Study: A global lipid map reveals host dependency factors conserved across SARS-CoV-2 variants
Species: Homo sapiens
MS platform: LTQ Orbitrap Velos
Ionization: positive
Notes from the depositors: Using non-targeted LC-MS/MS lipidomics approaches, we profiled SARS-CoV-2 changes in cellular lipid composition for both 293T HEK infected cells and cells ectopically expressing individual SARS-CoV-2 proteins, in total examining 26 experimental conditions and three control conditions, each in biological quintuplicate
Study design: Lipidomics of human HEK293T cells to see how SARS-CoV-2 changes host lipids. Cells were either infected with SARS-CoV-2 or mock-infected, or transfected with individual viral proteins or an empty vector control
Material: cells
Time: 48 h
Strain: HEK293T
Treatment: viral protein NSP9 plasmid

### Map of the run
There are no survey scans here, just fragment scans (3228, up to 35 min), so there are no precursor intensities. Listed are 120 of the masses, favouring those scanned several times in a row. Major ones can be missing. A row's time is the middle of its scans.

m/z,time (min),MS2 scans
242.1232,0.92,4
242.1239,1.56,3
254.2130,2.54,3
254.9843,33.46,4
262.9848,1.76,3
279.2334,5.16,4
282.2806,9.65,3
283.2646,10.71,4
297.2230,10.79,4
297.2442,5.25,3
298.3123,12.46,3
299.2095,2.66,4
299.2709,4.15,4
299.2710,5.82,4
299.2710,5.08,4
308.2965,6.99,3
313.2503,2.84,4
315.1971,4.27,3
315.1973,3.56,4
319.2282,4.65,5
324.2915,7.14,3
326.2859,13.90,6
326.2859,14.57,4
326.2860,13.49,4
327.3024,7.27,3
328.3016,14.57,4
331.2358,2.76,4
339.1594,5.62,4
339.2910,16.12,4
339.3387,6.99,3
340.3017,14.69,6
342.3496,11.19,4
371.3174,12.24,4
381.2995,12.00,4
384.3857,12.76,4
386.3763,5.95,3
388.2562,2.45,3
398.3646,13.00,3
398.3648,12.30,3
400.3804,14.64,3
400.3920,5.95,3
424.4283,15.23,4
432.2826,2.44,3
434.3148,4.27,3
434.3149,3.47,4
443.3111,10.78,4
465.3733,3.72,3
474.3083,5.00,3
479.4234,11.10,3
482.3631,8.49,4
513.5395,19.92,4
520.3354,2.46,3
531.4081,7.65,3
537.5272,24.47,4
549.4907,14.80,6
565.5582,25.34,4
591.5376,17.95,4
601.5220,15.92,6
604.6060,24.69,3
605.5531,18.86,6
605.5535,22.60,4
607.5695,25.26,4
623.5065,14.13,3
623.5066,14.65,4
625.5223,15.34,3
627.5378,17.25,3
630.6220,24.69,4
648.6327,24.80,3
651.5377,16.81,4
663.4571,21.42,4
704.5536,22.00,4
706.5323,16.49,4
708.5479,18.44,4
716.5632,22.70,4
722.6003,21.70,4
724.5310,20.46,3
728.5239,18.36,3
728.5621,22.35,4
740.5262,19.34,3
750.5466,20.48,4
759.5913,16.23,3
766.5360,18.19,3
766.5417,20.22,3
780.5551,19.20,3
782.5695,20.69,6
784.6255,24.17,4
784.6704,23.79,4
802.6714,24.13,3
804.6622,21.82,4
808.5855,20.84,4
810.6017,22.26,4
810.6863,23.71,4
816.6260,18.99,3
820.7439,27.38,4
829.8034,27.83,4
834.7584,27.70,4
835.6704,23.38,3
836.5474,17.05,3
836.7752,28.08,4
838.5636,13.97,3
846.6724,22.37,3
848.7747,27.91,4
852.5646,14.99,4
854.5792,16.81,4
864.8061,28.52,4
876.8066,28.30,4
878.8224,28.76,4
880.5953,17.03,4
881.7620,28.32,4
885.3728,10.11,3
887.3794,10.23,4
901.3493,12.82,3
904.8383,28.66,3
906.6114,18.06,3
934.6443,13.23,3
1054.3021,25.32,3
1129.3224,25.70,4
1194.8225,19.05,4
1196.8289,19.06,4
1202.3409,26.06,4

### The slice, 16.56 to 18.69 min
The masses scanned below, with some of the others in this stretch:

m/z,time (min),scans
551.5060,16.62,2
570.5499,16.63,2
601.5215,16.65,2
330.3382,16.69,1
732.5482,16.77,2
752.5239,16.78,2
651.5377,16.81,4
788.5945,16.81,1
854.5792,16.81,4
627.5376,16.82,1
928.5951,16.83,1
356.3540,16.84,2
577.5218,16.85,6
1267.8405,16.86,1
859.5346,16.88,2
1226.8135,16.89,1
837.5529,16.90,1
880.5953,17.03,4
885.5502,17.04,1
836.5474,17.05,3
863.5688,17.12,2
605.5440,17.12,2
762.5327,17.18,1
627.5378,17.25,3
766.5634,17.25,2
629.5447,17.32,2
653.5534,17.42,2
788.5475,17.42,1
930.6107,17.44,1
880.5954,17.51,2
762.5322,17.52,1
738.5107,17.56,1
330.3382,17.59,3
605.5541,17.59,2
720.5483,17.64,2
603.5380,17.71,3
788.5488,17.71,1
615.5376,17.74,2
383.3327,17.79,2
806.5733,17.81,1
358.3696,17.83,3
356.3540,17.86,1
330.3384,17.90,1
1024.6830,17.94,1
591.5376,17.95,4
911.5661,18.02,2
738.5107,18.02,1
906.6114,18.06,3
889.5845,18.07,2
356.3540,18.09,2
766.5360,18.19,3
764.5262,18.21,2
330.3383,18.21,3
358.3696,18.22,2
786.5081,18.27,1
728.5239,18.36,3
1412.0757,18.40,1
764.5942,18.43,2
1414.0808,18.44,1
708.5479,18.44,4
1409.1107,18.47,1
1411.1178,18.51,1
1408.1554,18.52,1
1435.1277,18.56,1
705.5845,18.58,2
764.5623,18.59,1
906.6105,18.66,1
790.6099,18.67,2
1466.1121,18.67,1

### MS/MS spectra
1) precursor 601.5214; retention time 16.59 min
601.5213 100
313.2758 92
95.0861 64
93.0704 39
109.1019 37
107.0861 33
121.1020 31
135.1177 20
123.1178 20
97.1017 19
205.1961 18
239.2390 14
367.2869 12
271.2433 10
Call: Ion formula probably C39H69O4+.
Annotated peaks: m/z 601.5213 precursor; m/z 367.2869 C22H39O4+; m/z 313.2758 C19H37O3+; m/z 271.2433 C20H31+; m/z 239.2390 C16H31O+; m/z 205.1961 C15H25+; m/z 135.1177 C10H15+; m/z 123.1178 C9H15+; m/z 121.1020 C9H13+; m/z 109.1019 C8H13+; m/z 107.0861 C8H11+; m/z 97.1017 C7H13+; m/z 95.0861 C7H11+; m/z 93.0704 C7H9+

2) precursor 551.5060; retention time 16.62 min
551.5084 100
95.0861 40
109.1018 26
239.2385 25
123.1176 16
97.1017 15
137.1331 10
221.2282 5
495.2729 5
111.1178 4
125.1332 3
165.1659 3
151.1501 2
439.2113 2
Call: Ion formula C35H67O4+; adduct and structure open. Likely class: Glycerolipids.
Annotated peaks: m/z 551.5084 precursor; m/z 239.2385 C16H31O+; m/z 221.2282 C16H29+; m/z 137.1331 C10H17+; m/z 125.1332 C9H17+; m/z 123.1176 C9H15+; m/z 111.1178 C8H15+; m/z 109.1018 C8H13+; m/z 97.1017 C7H13+; m/z 95.0861 C7H11+

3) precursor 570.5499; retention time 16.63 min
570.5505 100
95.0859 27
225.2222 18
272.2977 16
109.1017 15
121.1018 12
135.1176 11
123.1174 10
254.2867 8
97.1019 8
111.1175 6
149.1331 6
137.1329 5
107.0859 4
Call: Ion formula probably C35H72NO4+. A better scan would help confirm this.
Annotated peaks: m/z 570.5505 precursor; m/z 254.2867 C17H36N+; m/z 225.2222 C15H29O+; m/z 149.1331 C11H17+; m/z 137.1329 C10H17+; m/z 135.1176 C10H15+; m/z 123.1174 C9H15+; m/z 121.1018 C9H13+; m/z 111.1175 C8H15+; m/z 109.1017 C8H13+; m/z 107.0859 C8H11+; m/z 97.1019 C7H13+; m/z 95.0859 C7H11+

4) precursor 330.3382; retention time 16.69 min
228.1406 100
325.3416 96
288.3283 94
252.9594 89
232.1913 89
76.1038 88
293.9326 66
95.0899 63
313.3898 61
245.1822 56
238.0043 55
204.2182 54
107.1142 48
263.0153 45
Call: Ion formula C20H44NO2+; adduct and structure open. Some main peaks are unassigned, so the spectrum may be mixed.

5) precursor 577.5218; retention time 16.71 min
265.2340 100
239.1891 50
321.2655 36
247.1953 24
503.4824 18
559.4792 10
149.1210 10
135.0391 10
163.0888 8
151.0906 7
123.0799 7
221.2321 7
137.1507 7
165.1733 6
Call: Ion formula probably C37H69O4+. A better scan would help confirm this. Some main peaks are unassigned, so the spectrum may be mixed.

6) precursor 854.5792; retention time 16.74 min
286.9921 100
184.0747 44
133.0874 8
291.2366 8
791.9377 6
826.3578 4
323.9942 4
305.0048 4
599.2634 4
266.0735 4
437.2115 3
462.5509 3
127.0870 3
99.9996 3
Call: Ion formula probably C43H85NO13P+. A better scan would help confirm this.

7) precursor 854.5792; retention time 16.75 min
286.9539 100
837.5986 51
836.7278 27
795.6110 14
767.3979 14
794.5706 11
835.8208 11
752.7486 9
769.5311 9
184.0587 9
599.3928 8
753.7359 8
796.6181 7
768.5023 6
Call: Ion formula probably C43H85NO13P+. Some main peaks are unassigned, so the spectrum may be mixed.

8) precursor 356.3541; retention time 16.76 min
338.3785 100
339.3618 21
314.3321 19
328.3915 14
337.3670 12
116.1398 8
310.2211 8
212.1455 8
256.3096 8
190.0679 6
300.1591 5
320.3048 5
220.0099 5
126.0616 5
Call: Ion formula probably C22H46NO2+. Some main peaks are unassigned, so the spectrum may be mixed.

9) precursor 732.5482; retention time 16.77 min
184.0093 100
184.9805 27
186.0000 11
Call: Candidate ion formulas, none certain: C40H80NO6P2+, score 0.30. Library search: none.

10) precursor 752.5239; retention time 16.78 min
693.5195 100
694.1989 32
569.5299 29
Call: Ion formula C40H76NNaO8P+; adduct and structure open. A better scan would help confirm this.

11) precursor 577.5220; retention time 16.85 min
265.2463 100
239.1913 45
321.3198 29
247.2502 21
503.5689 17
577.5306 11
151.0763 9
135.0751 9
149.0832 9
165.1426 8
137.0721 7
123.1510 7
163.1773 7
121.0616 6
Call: Ion formula probably C37H69O4+. A better scan would help confirm this. Some main peaks are unassigned, so the spectrum may be mixed.

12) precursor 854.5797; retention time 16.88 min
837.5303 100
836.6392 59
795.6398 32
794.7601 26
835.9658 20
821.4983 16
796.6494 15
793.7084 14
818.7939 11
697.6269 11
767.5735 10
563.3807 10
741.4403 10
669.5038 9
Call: Ion formula probably C43H85NO13P+. A better scan would help confirm this.

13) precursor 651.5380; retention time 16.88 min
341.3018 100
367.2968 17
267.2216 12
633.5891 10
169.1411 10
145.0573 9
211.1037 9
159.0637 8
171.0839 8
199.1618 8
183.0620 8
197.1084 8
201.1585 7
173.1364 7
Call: Ion formula probably C43H71O4+. A better scan would help confirm this.

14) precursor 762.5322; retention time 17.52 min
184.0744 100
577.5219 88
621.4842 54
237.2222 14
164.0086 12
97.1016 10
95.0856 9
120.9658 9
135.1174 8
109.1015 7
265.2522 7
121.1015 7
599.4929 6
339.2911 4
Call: Likely formula C40H76NO10P ([M+H]+, ion C40H77NO10P+). Likely class: Glycerophospholipids.
Annotated peaks: m/z 599.4929 C35H67O7+; m/z 577.5219 C37H69O4+; m/z 339.2911 C21H39O3+; m/z 237.2222 C16H29O+; m/z 184.0744 C5H15NO4P+; m/z 135.1174 C10H15+; m/z 121.1015 C9H13+; m/z 109.1015 C8H13+; m/z 97.1016 C7H13+; m/z 95.0856 C7H11+

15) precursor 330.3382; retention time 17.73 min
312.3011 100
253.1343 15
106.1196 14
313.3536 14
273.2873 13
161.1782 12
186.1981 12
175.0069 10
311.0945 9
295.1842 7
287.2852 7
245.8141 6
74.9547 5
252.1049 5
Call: Ion formula probably C20H44NO2+.

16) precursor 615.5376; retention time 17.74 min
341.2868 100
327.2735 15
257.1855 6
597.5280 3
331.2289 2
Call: Ion formula probably C40H71O4+.
Annotated peaks: m/z 341.2868 C24H37O+

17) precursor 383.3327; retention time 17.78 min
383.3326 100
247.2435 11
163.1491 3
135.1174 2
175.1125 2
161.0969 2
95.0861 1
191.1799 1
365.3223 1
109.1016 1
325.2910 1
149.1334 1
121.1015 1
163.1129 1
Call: [M+H]+ of C27H42O; best candidate, uncertain: CC(C)CCCC(C)C1CCC2C3=CC=C4CC(=O)CCC4(C)C3CCC21C. Likely class: Steroids and steroid derivatives.
Candidates for C27H42O [M+H]+, with the chance of each: CC(C)CCCC(C)C1CCC2C3=CC=C4CC(=O)CCC4(C)C3CCC21C 63%; 3,5-cholestadien-7-one, CC(C)CCCC(C)C1CCC2C3C(=O)C=C4C=CCCC4(C)C3CCC12C 10%; none of these 27%
Annotated peaks: m/z 383.3326 precursor; m/z 365.3223 C27H41+; m/z 325.2910 C24H37+; m/z 247.2435 C18H31+; m/z 191.1799 C14H23+; m/z 175.1125 C12H15O+; m/z 163.1491 C12H19+; m/z 163.1129 C11H15O+; m/z 161.0969 C11H13O+; m/z 149.1334 C11H17+; m/z 135.1174 C10H15+; m/z 121.1015 C9H13+; m/z 109.1016 C8H13+; m/z 95.0861 C7H11+

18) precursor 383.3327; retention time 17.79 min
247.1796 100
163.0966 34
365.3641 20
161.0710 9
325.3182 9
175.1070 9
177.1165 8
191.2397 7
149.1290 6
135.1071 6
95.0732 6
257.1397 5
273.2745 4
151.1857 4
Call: Ion formula C27H43O+; adduct and structure open. A better scan would help confirm this. Some main peaks are unassigned, so the spectrum may be mixed.

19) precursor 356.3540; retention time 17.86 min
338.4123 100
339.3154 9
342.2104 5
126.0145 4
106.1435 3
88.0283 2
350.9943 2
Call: Ion formula probably C22H46NO2+. Some main peaks are unassigned, so the spectrum may be mixed.

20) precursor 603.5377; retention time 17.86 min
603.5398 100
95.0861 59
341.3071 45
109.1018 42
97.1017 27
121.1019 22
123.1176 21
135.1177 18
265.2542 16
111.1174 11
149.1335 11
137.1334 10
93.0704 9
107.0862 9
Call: Likely formula C39H72O5 ([M+H-H2O]+, ion C39H71O4+). Likely class: Glycerolipids.
Annotated peaks: m/z 603.5398 precursor; m/z 341.3071 C21H41O3+; m/z 265.2542 C18H33O+; m/z 149.1335 C11H17+; m/z 137.1334 C10H17+; m/z 135.1177 C10H15+; m/z 123.1176 C9H15+; m/z 121.1019 C9H13+; m/z 111.1174 C8H15+; m/z 109.1018 C8H13+; m/z 107.0862 C8H11+; m/z 97.1017 C7H13+; m/z 95.0861 C7H11+; m/z 93.0704 C7H9+

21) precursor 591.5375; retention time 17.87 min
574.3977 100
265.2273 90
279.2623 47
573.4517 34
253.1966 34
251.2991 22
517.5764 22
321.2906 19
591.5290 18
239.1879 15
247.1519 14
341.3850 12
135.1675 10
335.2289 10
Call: Ion formula probably C38H71O4+. A better scan would help confirm this. Some main peaks are unassigned, so the spectrum may be mixed.

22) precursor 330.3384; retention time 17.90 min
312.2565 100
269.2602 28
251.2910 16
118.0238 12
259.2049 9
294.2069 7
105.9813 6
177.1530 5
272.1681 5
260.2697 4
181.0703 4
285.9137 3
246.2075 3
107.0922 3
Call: Ion formula probably C20H44NO2+. Some main peaks are unassigned, so the spectrum may be mixed.

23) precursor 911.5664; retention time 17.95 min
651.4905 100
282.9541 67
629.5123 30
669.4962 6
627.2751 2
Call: Likely formula C47H85O13P ([M+Na]+, ion C47H85NaO13P+). A better scan would help confirm this.
Annotated peaks: m/z 651.4905 C40H69NaO3P+

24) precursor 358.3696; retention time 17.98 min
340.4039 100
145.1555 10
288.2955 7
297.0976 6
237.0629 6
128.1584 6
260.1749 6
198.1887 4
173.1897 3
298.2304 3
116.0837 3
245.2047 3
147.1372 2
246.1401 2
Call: Ion formula probably C22H48NO2+.

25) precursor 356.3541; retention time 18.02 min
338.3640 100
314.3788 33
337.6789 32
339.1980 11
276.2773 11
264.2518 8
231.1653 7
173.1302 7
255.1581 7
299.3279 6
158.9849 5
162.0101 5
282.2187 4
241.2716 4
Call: Ion formula probably C22H46NO2+. Some main peaks are unassigned, so the spectrum may be mixed.

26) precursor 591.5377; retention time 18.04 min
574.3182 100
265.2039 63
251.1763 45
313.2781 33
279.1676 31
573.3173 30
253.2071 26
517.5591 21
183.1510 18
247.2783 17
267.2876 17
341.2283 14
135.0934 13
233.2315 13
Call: Ion formula probably C38H71O4+. A better scan would help confirm this. Some main peaks are unassigned, so the spectrum may be mixed.

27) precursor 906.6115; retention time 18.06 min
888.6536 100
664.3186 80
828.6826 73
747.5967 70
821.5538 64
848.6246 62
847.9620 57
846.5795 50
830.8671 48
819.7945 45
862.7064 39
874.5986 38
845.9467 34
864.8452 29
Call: Elutes with scan 23, and the two masses fit one molecule, C47H85O13P, as [M+Na]+ there and [M+NH4]+ here. The ion is then C47H89NO13P+.

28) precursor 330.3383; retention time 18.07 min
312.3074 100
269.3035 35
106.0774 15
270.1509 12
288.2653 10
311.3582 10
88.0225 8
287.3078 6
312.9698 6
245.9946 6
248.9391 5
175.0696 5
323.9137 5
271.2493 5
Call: Ion formula probably C20H44NO2+. Some main peaks are unassigned, so the spectrum may be mixed.

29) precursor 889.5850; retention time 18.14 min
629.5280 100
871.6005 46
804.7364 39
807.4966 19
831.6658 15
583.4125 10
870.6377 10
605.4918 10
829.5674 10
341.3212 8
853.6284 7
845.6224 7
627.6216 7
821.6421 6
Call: Comes out with scan 23, and the two masses fit one molecule, C47H85O13P, as [M+Na]+ there and [M+H]+ here. So this ion is probably C47H86O13P+.

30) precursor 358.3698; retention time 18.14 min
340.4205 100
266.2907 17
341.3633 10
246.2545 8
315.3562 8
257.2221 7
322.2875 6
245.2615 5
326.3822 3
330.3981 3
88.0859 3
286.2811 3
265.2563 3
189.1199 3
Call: Ion formula probably C22H48NO2+.

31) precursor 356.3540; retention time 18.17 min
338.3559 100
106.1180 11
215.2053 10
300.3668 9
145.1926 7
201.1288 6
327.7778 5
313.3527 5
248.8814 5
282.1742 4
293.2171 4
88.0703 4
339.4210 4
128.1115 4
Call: Ion formula C22H46NO2+; adduct and structure open. Some main peaks are unassigned, so the spectrum may be mixed.

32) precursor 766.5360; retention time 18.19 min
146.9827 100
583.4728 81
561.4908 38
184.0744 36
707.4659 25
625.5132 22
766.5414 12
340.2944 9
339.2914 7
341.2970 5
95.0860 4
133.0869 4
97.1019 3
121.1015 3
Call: Ion formula C41H78NNaO8P+; adduct and structure open. Likely class: Glycerophospholipids.
Annotated peaks: m/z 766.5414 precursor; m/z 707.4659 C38H69NaO8P+; m/z 339.2914 C21H39O3+; m/z 146.9827 C2H5NaO4P+; m/z 95.0860 C7H11+

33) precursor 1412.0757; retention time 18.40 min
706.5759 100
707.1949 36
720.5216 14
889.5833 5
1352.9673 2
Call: Ion formula probably C76H153N2O16P2+. This ion alone may not settle the call. Some main peaks are unassigned, so the spectrum may be mixed.

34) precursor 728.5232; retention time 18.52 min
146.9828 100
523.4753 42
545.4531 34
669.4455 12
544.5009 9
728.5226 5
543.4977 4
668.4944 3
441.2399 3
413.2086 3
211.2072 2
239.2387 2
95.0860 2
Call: Likely formula C38H76NO8P ([M+Na]+, ion C38H76NNaO8P+). Likely class: Glycerophospholipids.
Annotated peaks: m/z 728.5226 precursor; m/z 523.4753 C33H63O4+; m/z 146.9828 C2H5NaO4P+

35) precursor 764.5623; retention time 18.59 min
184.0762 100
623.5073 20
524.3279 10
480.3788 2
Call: Probably PC O-36:6, C44H78NO7P, as [M+H]+. A better scan would help confirm this.
Annotated peaks: m/z 623.5073 C41H67O4+; m/z 524.3279 C29H49O6P+•; m/z 184.0762 C12H10NO+

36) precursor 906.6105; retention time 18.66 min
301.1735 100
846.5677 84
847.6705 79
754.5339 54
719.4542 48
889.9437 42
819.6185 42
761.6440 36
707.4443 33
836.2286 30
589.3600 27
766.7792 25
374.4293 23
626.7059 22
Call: Ion formula probably C47H89NO13P+.

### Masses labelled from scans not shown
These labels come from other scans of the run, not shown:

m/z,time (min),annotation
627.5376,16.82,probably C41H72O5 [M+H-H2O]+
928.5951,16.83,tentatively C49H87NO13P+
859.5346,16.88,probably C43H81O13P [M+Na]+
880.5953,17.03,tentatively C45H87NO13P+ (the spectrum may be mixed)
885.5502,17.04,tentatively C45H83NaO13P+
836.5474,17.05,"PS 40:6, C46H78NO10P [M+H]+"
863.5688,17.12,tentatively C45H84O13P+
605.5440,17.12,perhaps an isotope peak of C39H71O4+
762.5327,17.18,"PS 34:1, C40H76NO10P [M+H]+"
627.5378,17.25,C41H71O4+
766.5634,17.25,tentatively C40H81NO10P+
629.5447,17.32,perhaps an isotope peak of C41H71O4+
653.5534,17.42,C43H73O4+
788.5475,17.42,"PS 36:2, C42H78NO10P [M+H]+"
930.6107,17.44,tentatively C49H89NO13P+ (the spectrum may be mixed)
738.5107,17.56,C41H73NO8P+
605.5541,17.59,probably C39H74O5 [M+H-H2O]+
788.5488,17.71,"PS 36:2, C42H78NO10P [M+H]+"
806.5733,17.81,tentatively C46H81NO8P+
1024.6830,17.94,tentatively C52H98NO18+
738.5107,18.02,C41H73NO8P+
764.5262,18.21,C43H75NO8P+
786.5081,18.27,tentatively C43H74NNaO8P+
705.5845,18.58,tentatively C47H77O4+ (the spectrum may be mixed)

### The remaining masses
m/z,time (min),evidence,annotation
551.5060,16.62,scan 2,C35H67O4+
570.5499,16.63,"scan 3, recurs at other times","tentatively C35H72NO4+ (perhaps background, or a peak's tail)"
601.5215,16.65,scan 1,tentatively C39H69O4+
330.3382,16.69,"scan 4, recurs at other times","probably C20H44NO2+ (the spectrum may be mixed) (perhaps background, or a peak's tail)"
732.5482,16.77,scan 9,unassigned
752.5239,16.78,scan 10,probably C40H76NNaO8P+
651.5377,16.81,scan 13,tentatively C43H71O4+
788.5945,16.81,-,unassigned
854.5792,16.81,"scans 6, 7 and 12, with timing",probably [M+NH4]+ of the molecule that gives 859.5346 (C43H81O13P)
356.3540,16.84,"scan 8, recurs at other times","tentatively C22H46NO2+ (the spectrum may be mixed) (perhaps background, or a peak's tail)"
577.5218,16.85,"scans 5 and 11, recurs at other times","tentatively C37H69O4+ (the spectrum may be mixed) (perhaps background, or a peak's tail)"
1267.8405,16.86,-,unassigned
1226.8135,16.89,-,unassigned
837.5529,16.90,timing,probably [M+H]+ of the molecule that gives 859.5346 (C43H81O13P)
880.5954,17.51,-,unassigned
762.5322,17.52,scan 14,probably C40H76NO10P [M+H]+
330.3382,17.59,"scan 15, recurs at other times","tentatively C20H44NO2+ (perhaps background, or a peak's tail)"
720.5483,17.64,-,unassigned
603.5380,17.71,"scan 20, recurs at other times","probably C39H72O5 [M+H-H2O]+ (perhaps background, or a peak's tail)"
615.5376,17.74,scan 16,tentatively C40H71O4+
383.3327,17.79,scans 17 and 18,"tentatively CC(C)CCCC(C)C1CCC2C3=CC=C4CC(=O)CCC4(C)C3CCC21C, C27H42O [M+H]+"
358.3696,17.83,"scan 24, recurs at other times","tentatively C22H48NO2+ (perhaps background, or a peak's tail)"
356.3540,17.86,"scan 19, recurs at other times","tentatively C22H46NO2+ (the spectrum may be mixed) (perhaps background, or a peak's tail)"
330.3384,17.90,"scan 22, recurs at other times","tentatively C20H44NO2+ (the spectrum may be mixed) (perhaps background, or a peak's tail)"
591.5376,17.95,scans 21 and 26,tentatively C38H71O4+ (the spectrum may be mixed)
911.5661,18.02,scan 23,probably C47H85O13P [M+Na]+
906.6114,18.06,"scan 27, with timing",probably [M+NH4]+ of the molecule that gives 911.5661 (C47H85O13P)
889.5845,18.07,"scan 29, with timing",probably [M+H]+ of the molecule that gives 911.5661 (C47H85O13P)
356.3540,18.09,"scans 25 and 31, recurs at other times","tentatively C22H46NO2+ (the spectrum may be mixed) (perhaps background, or a peak's tail)"
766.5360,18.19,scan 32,C41H78NNaO8P+
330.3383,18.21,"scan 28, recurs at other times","tentatively C20H44NO2+ (the spectrum may be mixed) (perhaps background, or a peak's tail)"
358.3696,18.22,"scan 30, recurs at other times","tentatively C22H48NO2+ (perhaps background, or a peak's tail)"
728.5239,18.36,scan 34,probably C38H76NO8P [M+Na]+
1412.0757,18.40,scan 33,tentatively C76H153N2O16P2+ (the spectrum may be mixed)
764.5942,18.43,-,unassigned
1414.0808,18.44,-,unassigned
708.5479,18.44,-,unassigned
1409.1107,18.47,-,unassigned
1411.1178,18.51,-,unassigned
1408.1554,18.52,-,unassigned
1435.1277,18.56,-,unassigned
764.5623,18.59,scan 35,"likely PC O-36:6, C44H78NO7P [M+H]+"
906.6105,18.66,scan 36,tentatively C47H89NO13P+
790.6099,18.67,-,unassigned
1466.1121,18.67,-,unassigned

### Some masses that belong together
- At 16.88 min, 3 masses probably come from one molecule, C43H81O13P: 859.5346 [M+Na]+, 837.5529 [M+H]+ and 854.5792 [M+NH4]+.
- At 18.02 min, 3 masses probably come from one molecule, C47H85O13P: 911.5661 [M+Na]+, 889.5845 [M+H]+ and 906.6114 [M+NH4]+.